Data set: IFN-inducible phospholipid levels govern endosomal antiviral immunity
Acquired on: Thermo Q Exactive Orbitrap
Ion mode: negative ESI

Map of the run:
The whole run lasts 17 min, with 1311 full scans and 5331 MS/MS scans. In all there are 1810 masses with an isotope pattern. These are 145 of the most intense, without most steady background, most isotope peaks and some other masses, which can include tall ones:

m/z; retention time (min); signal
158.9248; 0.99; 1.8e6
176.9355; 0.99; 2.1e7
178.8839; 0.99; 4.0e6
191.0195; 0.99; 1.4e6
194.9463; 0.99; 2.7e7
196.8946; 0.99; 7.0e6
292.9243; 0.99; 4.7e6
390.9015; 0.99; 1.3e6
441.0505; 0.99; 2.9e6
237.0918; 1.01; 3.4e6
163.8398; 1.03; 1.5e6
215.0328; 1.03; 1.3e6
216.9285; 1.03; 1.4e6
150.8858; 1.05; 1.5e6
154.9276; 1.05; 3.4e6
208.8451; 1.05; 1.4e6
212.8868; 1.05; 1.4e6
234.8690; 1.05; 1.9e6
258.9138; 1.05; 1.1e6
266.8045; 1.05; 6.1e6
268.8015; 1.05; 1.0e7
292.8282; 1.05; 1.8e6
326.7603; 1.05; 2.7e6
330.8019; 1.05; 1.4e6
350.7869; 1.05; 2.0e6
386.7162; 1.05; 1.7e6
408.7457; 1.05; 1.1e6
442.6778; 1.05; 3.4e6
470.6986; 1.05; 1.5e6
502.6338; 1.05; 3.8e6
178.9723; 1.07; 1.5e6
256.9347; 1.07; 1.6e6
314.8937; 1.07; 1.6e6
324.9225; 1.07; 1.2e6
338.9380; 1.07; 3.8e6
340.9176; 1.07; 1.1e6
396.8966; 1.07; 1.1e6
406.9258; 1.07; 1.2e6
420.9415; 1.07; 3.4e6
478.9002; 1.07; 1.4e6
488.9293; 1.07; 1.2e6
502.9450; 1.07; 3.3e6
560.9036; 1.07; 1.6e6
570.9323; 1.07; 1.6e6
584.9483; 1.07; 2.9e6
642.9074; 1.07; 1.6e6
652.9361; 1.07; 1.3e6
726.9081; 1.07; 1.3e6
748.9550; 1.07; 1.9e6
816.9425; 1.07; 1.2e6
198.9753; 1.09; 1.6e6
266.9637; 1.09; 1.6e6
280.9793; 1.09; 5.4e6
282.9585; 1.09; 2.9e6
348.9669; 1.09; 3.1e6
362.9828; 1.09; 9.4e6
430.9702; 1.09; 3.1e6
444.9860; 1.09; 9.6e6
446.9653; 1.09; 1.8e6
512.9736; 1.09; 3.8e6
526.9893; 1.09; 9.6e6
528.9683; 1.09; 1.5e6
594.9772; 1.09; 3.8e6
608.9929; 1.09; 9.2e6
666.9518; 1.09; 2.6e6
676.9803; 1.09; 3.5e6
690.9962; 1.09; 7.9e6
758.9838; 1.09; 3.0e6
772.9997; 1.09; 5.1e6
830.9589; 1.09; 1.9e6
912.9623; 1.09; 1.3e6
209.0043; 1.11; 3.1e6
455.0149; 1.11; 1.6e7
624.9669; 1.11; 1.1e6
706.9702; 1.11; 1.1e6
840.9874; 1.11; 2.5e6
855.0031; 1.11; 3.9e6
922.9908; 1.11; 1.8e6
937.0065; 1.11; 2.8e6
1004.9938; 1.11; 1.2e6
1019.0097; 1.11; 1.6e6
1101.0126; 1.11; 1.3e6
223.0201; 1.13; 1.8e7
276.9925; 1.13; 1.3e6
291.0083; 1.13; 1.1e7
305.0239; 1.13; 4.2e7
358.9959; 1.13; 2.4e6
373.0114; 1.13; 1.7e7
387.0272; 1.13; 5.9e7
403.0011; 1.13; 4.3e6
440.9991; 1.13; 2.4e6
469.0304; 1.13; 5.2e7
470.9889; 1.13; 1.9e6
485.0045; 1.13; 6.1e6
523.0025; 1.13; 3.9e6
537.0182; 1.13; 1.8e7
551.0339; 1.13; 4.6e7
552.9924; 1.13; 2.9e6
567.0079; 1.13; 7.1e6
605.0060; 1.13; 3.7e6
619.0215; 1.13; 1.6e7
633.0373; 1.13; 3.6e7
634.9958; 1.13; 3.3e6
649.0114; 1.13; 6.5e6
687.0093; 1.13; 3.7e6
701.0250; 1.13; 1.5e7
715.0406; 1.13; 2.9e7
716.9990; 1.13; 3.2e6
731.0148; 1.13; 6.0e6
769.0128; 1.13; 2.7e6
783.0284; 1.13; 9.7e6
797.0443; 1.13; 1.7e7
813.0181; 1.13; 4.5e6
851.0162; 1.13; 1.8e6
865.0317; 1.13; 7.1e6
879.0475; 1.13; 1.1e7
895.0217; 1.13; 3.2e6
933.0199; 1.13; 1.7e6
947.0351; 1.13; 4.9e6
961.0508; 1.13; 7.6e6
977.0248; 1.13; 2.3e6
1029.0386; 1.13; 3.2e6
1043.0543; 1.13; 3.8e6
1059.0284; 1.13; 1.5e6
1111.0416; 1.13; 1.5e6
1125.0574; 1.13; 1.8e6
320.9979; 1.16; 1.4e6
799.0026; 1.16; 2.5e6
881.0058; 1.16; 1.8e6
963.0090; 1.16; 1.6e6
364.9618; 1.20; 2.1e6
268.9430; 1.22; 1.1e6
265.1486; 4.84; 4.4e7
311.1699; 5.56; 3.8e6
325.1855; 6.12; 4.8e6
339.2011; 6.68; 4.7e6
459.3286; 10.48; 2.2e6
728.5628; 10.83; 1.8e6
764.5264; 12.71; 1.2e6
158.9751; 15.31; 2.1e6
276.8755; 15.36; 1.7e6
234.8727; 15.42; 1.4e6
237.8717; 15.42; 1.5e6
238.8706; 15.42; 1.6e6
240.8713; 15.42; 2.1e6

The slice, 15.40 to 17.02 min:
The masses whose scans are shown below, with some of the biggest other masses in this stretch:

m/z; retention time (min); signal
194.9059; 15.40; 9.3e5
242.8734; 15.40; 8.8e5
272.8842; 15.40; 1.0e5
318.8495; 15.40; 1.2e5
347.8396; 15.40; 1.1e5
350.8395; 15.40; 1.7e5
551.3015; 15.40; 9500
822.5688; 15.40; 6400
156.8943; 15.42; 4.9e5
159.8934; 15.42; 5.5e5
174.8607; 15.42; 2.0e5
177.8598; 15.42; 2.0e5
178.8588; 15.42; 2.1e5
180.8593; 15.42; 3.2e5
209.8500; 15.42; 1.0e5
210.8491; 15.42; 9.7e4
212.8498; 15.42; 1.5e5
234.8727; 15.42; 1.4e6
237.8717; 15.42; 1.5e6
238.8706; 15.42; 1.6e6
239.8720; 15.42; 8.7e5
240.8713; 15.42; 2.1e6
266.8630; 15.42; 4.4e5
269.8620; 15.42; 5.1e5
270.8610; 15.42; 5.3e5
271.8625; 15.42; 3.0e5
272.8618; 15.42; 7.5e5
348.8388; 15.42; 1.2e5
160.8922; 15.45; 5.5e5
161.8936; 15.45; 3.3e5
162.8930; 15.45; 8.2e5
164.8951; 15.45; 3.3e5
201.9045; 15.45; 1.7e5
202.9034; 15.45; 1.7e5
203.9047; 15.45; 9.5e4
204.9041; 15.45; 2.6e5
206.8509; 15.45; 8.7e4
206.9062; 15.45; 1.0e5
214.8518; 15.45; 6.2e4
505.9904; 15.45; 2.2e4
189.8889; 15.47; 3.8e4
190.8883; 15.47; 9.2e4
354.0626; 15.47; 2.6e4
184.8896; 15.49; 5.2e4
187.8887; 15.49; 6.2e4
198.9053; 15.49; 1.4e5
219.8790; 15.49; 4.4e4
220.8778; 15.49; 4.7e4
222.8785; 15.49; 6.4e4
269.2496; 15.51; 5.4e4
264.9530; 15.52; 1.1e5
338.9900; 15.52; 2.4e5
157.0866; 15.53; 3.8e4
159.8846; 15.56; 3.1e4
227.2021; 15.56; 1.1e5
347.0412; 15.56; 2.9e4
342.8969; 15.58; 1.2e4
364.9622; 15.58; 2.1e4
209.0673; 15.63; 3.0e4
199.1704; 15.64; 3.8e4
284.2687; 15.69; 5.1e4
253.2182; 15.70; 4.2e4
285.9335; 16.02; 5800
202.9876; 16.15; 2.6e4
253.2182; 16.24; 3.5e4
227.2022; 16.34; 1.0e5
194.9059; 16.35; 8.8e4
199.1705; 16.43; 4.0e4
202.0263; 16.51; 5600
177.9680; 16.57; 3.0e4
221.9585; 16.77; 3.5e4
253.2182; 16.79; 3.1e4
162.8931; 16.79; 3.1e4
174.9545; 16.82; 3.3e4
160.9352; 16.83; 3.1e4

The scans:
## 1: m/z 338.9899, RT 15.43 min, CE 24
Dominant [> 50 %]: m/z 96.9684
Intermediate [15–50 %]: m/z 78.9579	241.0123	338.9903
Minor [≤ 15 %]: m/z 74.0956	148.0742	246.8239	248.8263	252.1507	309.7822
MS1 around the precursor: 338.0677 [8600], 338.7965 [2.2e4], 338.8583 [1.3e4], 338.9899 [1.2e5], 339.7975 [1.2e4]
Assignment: The ion is C6H13O12P2-.

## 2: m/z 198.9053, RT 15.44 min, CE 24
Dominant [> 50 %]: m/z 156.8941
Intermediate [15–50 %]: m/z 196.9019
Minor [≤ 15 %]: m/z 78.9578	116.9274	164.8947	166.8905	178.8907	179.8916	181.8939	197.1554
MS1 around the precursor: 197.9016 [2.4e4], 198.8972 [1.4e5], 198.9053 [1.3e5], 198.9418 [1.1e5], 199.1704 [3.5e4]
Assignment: Reads as inorganic or metal-containing ion. (p = 0.80) The spectrum may be mixed.

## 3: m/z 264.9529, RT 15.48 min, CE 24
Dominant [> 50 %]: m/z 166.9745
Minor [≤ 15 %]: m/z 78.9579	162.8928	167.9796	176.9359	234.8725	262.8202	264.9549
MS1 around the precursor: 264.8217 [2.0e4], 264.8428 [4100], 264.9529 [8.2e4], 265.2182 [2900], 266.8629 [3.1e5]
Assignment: Likely 2,3-Bisphosphoglyceric acid, O=C(O)C(COP(=O)(O)O)OP(=O)(O)O (C3H8O10P2, [M-H]-). (p = 0.76). Likely class: Organooxygen compounds. This scan alone may not settle the call.
Peak assignments: 264.9549: C3H7O10P2- precursor; 176.9359: H3O7P2-; 166.9745: C3H4O6P-
Structure candidates for C3H8O10P2 [M-H]-, most likely first: 2,3-Bisphosphoglyceric acid, O=C(O)C(COP(=O)(O)O)OP(=O)(O)O: 0.76; O=C(O)C(CO)OP(=O)(O)OP(=O)(O)O: 0.03; not listed: 0.21

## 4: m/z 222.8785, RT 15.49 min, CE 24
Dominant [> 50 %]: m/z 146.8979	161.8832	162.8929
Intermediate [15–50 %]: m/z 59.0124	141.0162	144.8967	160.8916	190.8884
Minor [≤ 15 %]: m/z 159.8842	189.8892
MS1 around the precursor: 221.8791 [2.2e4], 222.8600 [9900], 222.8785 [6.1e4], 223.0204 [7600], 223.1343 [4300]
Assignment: Reads as inorganic or metal-containing ion. (p = 0.80)

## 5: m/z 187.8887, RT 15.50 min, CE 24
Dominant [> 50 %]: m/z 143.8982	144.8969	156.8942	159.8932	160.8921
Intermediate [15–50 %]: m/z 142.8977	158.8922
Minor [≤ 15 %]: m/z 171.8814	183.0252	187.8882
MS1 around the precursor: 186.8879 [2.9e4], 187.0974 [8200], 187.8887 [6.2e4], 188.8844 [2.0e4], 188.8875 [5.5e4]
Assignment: Reads as inorganic or metal-containing ion. (p = 0.80)

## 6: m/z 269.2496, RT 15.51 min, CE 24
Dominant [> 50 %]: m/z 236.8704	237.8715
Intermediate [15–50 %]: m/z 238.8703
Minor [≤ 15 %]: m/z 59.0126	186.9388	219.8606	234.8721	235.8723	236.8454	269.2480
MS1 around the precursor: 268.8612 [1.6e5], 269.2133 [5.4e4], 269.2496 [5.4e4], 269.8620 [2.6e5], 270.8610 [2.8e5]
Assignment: Ion formula probably C17H33O2-. Some main peaks are unassigned, so the spectrum may be mixed. The spectrum may be mixed.

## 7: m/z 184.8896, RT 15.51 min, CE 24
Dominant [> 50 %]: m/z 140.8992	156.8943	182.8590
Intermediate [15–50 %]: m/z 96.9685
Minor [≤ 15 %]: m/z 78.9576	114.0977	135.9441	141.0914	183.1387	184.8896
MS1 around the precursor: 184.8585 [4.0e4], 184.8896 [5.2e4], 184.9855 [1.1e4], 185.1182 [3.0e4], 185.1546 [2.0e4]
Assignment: Reads as inorganic or metal-containing ion. (p = 0.80) The spectrum may be mixed.

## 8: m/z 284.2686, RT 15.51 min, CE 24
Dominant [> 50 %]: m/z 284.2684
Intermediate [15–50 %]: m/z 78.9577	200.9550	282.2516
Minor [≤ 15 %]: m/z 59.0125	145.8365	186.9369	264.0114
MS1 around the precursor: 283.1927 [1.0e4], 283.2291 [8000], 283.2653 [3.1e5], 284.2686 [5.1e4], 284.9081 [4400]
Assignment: The ion is C18H35O2-. The selected precursor is its M+1 isotope peak.

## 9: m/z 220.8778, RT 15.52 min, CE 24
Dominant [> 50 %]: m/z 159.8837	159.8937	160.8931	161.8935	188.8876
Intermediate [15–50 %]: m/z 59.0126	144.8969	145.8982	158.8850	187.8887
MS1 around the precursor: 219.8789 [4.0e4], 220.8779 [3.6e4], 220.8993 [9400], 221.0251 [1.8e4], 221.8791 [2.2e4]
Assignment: Reads as inorganic or metal-containing ion. (p = 0.65) The spectrum may be mixed.

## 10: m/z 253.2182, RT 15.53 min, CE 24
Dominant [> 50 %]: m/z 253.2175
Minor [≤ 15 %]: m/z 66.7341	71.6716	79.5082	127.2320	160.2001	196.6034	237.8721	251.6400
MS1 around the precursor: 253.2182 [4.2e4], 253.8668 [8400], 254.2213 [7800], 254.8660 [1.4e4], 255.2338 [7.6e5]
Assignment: Ion formula probably C16H29O2-. This scan alone may not settle the call.

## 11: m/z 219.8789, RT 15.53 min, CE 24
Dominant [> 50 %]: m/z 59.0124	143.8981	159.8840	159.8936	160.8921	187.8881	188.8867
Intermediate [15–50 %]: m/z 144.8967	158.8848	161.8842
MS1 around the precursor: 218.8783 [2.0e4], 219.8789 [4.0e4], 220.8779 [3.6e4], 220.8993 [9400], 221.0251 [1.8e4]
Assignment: Reads as inorganic or metal-containing ion. (p = 0.80)

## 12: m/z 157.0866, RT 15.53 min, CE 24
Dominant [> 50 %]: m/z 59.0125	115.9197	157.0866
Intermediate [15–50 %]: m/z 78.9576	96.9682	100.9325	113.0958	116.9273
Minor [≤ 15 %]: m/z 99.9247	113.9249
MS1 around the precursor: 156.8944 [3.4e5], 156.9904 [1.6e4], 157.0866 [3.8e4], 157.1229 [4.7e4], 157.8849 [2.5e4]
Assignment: Precursor loses CO2 to 113.0958. No confident formula. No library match. The spectrum may be mixed.

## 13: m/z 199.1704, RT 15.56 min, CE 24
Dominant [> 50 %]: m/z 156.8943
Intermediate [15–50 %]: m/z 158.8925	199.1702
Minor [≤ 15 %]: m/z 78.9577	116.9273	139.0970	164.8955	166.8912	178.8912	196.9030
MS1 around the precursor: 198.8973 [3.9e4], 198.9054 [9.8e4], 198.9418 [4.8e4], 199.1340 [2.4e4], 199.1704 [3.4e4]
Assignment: Reads as inorganic or metal-containing ion. (p = 0.80) The spectrum may be mixed.

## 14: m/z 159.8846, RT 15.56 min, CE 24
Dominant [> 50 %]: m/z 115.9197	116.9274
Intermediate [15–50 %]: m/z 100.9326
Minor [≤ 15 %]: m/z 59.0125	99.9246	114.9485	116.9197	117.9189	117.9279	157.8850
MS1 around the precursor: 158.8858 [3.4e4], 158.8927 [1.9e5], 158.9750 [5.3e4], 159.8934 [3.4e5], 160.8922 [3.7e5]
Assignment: Reads as inorganic or metal-containing ion. (p = 0.80) The spectrum may be mixed.

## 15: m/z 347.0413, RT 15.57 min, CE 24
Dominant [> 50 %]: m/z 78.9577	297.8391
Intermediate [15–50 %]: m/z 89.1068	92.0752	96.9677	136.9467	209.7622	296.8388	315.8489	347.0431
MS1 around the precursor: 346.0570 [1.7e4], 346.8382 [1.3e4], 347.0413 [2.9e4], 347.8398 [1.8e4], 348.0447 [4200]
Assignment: Ion formula probably C10H12N4O8P-. Some main peaks are unassigned, so the spectrum may be mixed. The spectrum may be mixed.

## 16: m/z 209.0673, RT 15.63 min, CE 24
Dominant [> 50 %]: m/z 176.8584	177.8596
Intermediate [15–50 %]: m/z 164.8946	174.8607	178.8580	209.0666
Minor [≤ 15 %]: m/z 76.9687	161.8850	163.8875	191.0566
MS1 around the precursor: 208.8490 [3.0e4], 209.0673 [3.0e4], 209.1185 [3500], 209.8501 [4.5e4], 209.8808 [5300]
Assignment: Reads as inorganic or metal-containing ion. (p = 0.80) The spectrum may be mixed.

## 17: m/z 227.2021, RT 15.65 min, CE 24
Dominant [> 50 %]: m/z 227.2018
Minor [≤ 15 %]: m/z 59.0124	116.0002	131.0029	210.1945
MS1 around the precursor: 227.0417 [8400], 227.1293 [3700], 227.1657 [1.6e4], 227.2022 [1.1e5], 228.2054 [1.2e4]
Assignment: Ion formula probably C14H27O2-. This scan alone may not settle the call.

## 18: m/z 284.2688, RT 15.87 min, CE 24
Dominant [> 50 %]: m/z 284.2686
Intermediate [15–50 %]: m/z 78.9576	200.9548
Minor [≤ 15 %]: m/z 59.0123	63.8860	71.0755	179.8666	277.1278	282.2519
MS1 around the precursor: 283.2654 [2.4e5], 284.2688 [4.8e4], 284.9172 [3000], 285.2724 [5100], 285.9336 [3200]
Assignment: The ion is C18H35O2-. The selected precursor is its M+1 isotope peak.

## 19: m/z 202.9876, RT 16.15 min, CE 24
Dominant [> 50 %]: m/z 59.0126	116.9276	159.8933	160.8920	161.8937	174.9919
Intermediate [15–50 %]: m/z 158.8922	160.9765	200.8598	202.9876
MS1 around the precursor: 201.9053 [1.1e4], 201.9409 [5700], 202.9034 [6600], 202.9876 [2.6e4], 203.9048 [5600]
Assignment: Precursor loses CO to 174.9919, C2H2O to 160.9765. No confident formula. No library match.

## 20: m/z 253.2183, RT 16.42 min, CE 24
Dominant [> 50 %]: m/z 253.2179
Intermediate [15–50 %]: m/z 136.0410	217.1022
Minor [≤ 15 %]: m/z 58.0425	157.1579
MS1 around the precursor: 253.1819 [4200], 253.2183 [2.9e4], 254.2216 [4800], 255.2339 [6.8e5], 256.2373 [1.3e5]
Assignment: The ion is C16H29O2-.

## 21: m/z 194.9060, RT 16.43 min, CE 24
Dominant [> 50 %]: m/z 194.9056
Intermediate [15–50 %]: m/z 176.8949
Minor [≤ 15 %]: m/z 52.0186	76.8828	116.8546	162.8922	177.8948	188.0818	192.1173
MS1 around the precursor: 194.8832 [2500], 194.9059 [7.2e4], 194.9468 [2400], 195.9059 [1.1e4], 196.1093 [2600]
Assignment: Reads as inorganic or metal-containing ion. (p = 0.80)

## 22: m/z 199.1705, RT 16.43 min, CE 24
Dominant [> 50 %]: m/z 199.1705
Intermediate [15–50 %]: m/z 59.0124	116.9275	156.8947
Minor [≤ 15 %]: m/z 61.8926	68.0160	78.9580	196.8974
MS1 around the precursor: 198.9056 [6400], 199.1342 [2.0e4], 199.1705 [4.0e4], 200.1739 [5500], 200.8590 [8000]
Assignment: Ion formula probably C12H23O2-. This scan alone may not settle the call.

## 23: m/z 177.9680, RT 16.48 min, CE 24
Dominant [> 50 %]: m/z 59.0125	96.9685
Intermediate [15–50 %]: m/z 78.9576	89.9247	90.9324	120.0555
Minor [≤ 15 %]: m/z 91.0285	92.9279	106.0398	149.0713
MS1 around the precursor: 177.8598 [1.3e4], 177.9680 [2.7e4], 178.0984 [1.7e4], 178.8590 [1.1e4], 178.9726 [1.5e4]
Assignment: Reads as inorganic or metal-containing ion. (p = 0.80) The spectrum may be mixed.

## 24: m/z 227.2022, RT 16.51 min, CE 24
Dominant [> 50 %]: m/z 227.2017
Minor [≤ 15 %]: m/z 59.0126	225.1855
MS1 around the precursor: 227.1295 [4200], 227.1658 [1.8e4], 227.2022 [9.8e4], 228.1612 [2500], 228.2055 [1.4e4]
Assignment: Ion formula probably C14H27O2-.

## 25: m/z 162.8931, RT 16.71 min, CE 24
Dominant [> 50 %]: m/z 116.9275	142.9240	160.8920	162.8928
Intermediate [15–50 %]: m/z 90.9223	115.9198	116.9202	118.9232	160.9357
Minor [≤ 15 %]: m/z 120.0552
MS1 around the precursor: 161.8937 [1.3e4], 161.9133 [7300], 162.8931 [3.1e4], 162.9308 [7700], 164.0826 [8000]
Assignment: Reads as inorganic or metal-containing ion. (p = 0.80)

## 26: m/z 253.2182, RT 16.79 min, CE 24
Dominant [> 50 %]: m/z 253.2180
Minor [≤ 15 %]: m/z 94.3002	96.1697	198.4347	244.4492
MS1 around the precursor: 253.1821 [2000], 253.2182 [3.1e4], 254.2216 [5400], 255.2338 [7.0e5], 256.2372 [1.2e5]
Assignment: Ion formula probably C16H29O2-. This scan alone may not settle the call.

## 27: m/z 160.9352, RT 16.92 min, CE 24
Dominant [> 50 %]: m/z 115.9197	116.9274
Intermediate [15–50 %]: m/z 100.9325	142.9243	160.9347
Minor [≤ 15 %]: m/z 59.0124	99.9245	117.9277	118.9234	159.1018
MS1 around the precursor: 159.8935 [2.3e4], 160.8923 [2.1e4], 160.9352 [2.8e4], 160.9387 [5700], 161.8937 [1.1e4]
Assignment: Reads as inorganic or metal-containing ion. (p = 0.80) The spectrum may be mixed.

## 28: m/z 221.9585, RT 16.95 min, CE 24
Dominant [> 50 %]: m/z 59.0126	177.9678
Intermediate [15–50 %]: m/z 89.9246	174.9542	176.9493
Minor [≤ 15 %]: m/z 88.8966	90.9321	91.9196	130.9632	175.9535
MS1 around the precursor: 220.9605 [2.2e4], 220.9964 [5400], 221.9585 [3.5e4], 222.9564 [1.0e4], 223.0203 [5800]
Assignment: Reads as inorganic or metal-containing ion. (p = 0.80)

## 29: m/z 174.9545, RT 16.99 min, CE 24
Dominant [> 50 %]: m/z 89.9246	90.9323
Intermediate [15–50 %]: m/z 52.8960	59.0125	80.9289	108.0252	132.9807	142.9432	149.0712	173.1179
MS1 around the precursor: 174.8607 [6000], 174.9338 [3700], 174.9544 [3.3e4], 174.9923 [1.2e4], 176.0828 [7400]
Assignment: Reads as inorganic or metal-containing ion. This scan alone may not settle the call. (p = 0.78)

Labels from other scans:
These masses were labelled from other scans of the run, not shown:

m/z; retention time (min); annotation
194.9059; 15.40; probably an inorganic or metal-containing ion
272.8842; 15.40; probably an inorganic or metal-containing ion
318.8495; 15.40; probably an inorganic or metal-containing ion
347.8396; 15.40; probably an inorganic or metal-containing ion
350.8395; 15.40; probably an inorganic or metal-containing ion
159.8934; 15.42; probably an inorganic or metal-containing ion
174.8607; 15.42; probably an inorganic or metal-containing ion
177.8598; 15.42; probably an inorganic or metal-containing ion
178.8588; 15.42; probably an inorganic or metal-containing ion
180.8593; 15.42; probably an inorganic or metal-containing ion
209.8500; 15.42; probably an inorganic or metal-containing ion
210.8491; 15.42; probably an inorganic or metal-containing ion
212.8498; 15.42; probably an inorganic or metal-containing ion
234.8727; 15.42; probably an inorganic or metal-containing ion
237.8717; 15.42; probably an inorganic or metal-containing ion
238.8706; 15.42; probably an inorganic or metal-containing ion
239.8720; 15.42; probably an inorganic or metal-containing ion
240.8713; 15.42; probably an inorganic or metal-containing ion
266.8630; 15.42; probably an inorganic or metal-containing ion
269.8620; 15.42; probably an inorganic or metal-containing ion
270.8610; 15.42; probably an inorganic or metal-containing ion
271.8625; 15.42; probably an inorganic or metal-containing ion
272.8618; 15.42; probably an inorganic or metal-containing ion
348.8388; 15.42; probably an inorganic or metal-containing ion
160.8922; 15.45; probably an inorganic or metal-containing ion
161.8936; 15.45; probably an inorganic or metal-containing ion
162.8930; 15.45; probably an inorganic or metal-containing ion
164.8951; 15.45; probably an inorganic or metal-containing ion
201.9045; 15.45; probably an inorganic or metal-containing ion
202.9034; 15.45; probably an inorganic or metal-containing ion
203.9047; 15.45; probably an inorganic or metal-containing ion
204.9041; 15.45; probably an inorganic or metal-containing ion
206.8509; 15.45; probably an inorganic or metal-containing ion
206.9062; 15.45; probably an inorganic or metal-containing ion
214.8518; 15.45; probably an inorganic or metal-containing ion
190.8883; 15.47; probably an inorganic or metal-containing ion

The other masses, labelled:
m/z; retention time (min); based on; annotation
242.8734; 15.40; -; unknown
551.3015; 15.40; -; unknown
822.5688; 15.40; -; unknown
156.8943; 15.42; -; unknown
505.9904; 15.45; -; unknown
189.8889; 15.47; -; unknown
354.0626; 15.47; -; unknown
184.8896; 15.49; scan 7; probably an inorganic or metal-containing ion
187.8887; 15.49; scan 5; probably an inorganic or metal-containing ion
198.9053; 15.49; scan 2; probably an inorganic or metal-containing ion
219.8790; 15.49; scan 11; probably an inorganic or metal-containing ion
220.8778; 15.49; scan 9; probably an inorganic or metal-containing ion
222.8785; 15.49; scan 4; probably an inorganic or metal-containing ion
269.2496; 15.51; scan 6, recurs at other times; tentatively C17H33O2- (the spectrum may be mixed) (perhaps background, or a peak's tail)
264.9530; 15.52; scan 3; likely 2,3-Bisphosphoglyceric acid, C3H8O10P2 [M-H]-
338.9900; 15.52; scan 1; probably C6H13O12P2-
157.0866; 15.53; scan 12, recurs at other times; unknown (perhaps background, or a peak's tail)
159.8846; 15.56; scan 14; probably an inorganic or metal-containing ion
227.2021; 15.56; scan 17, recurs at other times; tentatively C14H27O2- (perhaps background, or a peak's tail)
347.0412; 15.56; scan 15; tentatively C10H12N4O8P- (the spectrum may be mixed)
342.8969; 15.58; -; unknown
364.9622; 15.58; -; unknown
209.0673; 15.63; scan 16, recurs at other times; probably an inorganic or metal-containing ion (perhaps background, or a peak's tail)
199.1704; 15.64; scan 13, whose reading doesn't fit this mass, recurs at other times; unknown (perhaps background, or a peak's tail)
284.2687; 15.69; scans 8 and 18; perhaps an isotope peak of C18H35O2-
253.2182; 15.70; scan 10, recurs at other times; tentatively C16H29O2- (perhaps background, or a peak's tail)
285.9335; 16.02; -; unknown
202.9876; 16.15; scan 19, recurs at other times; unknown (perhaps background, or a peak's tail)
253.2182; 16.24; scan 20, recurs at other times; probably C16H29O2- (perhaps background, or a peak's tail)
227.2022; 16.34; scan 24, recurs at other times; tentatively C14H27O2- (perhaps background, or a peak's tail)
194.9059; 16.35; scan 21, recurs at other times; probably an inorganic or metal-containing ion (perhaps background, or a peak's tail)
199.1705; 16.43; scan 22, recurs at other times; tentatively C12H23O2- (perhaps background, or a peak's tail)
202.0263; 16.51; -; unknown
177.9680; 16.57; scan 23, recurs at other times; probably an inorganic or metal-containing ion (perhaps background, or a peak's tail)
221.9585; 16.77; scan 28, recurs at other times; probably an inorganic or metal-containing ion (perhaps background, or a peak's tail)
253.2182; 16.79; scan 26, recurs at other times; tentatively C16H29O2- (perhaps background, or a peak's tail)
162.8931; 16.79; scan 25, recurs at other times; probably an inorganic or metal-containing ion (perhaps background, or a peak's tail)
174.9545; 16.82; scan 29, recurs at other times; probably an inorganic or metal-containing ion (perhaps background, or a peak's tail)
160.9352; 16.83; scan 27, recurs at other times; probably an inorganic or metal-containing ion (perhaps background, or a peak's tail)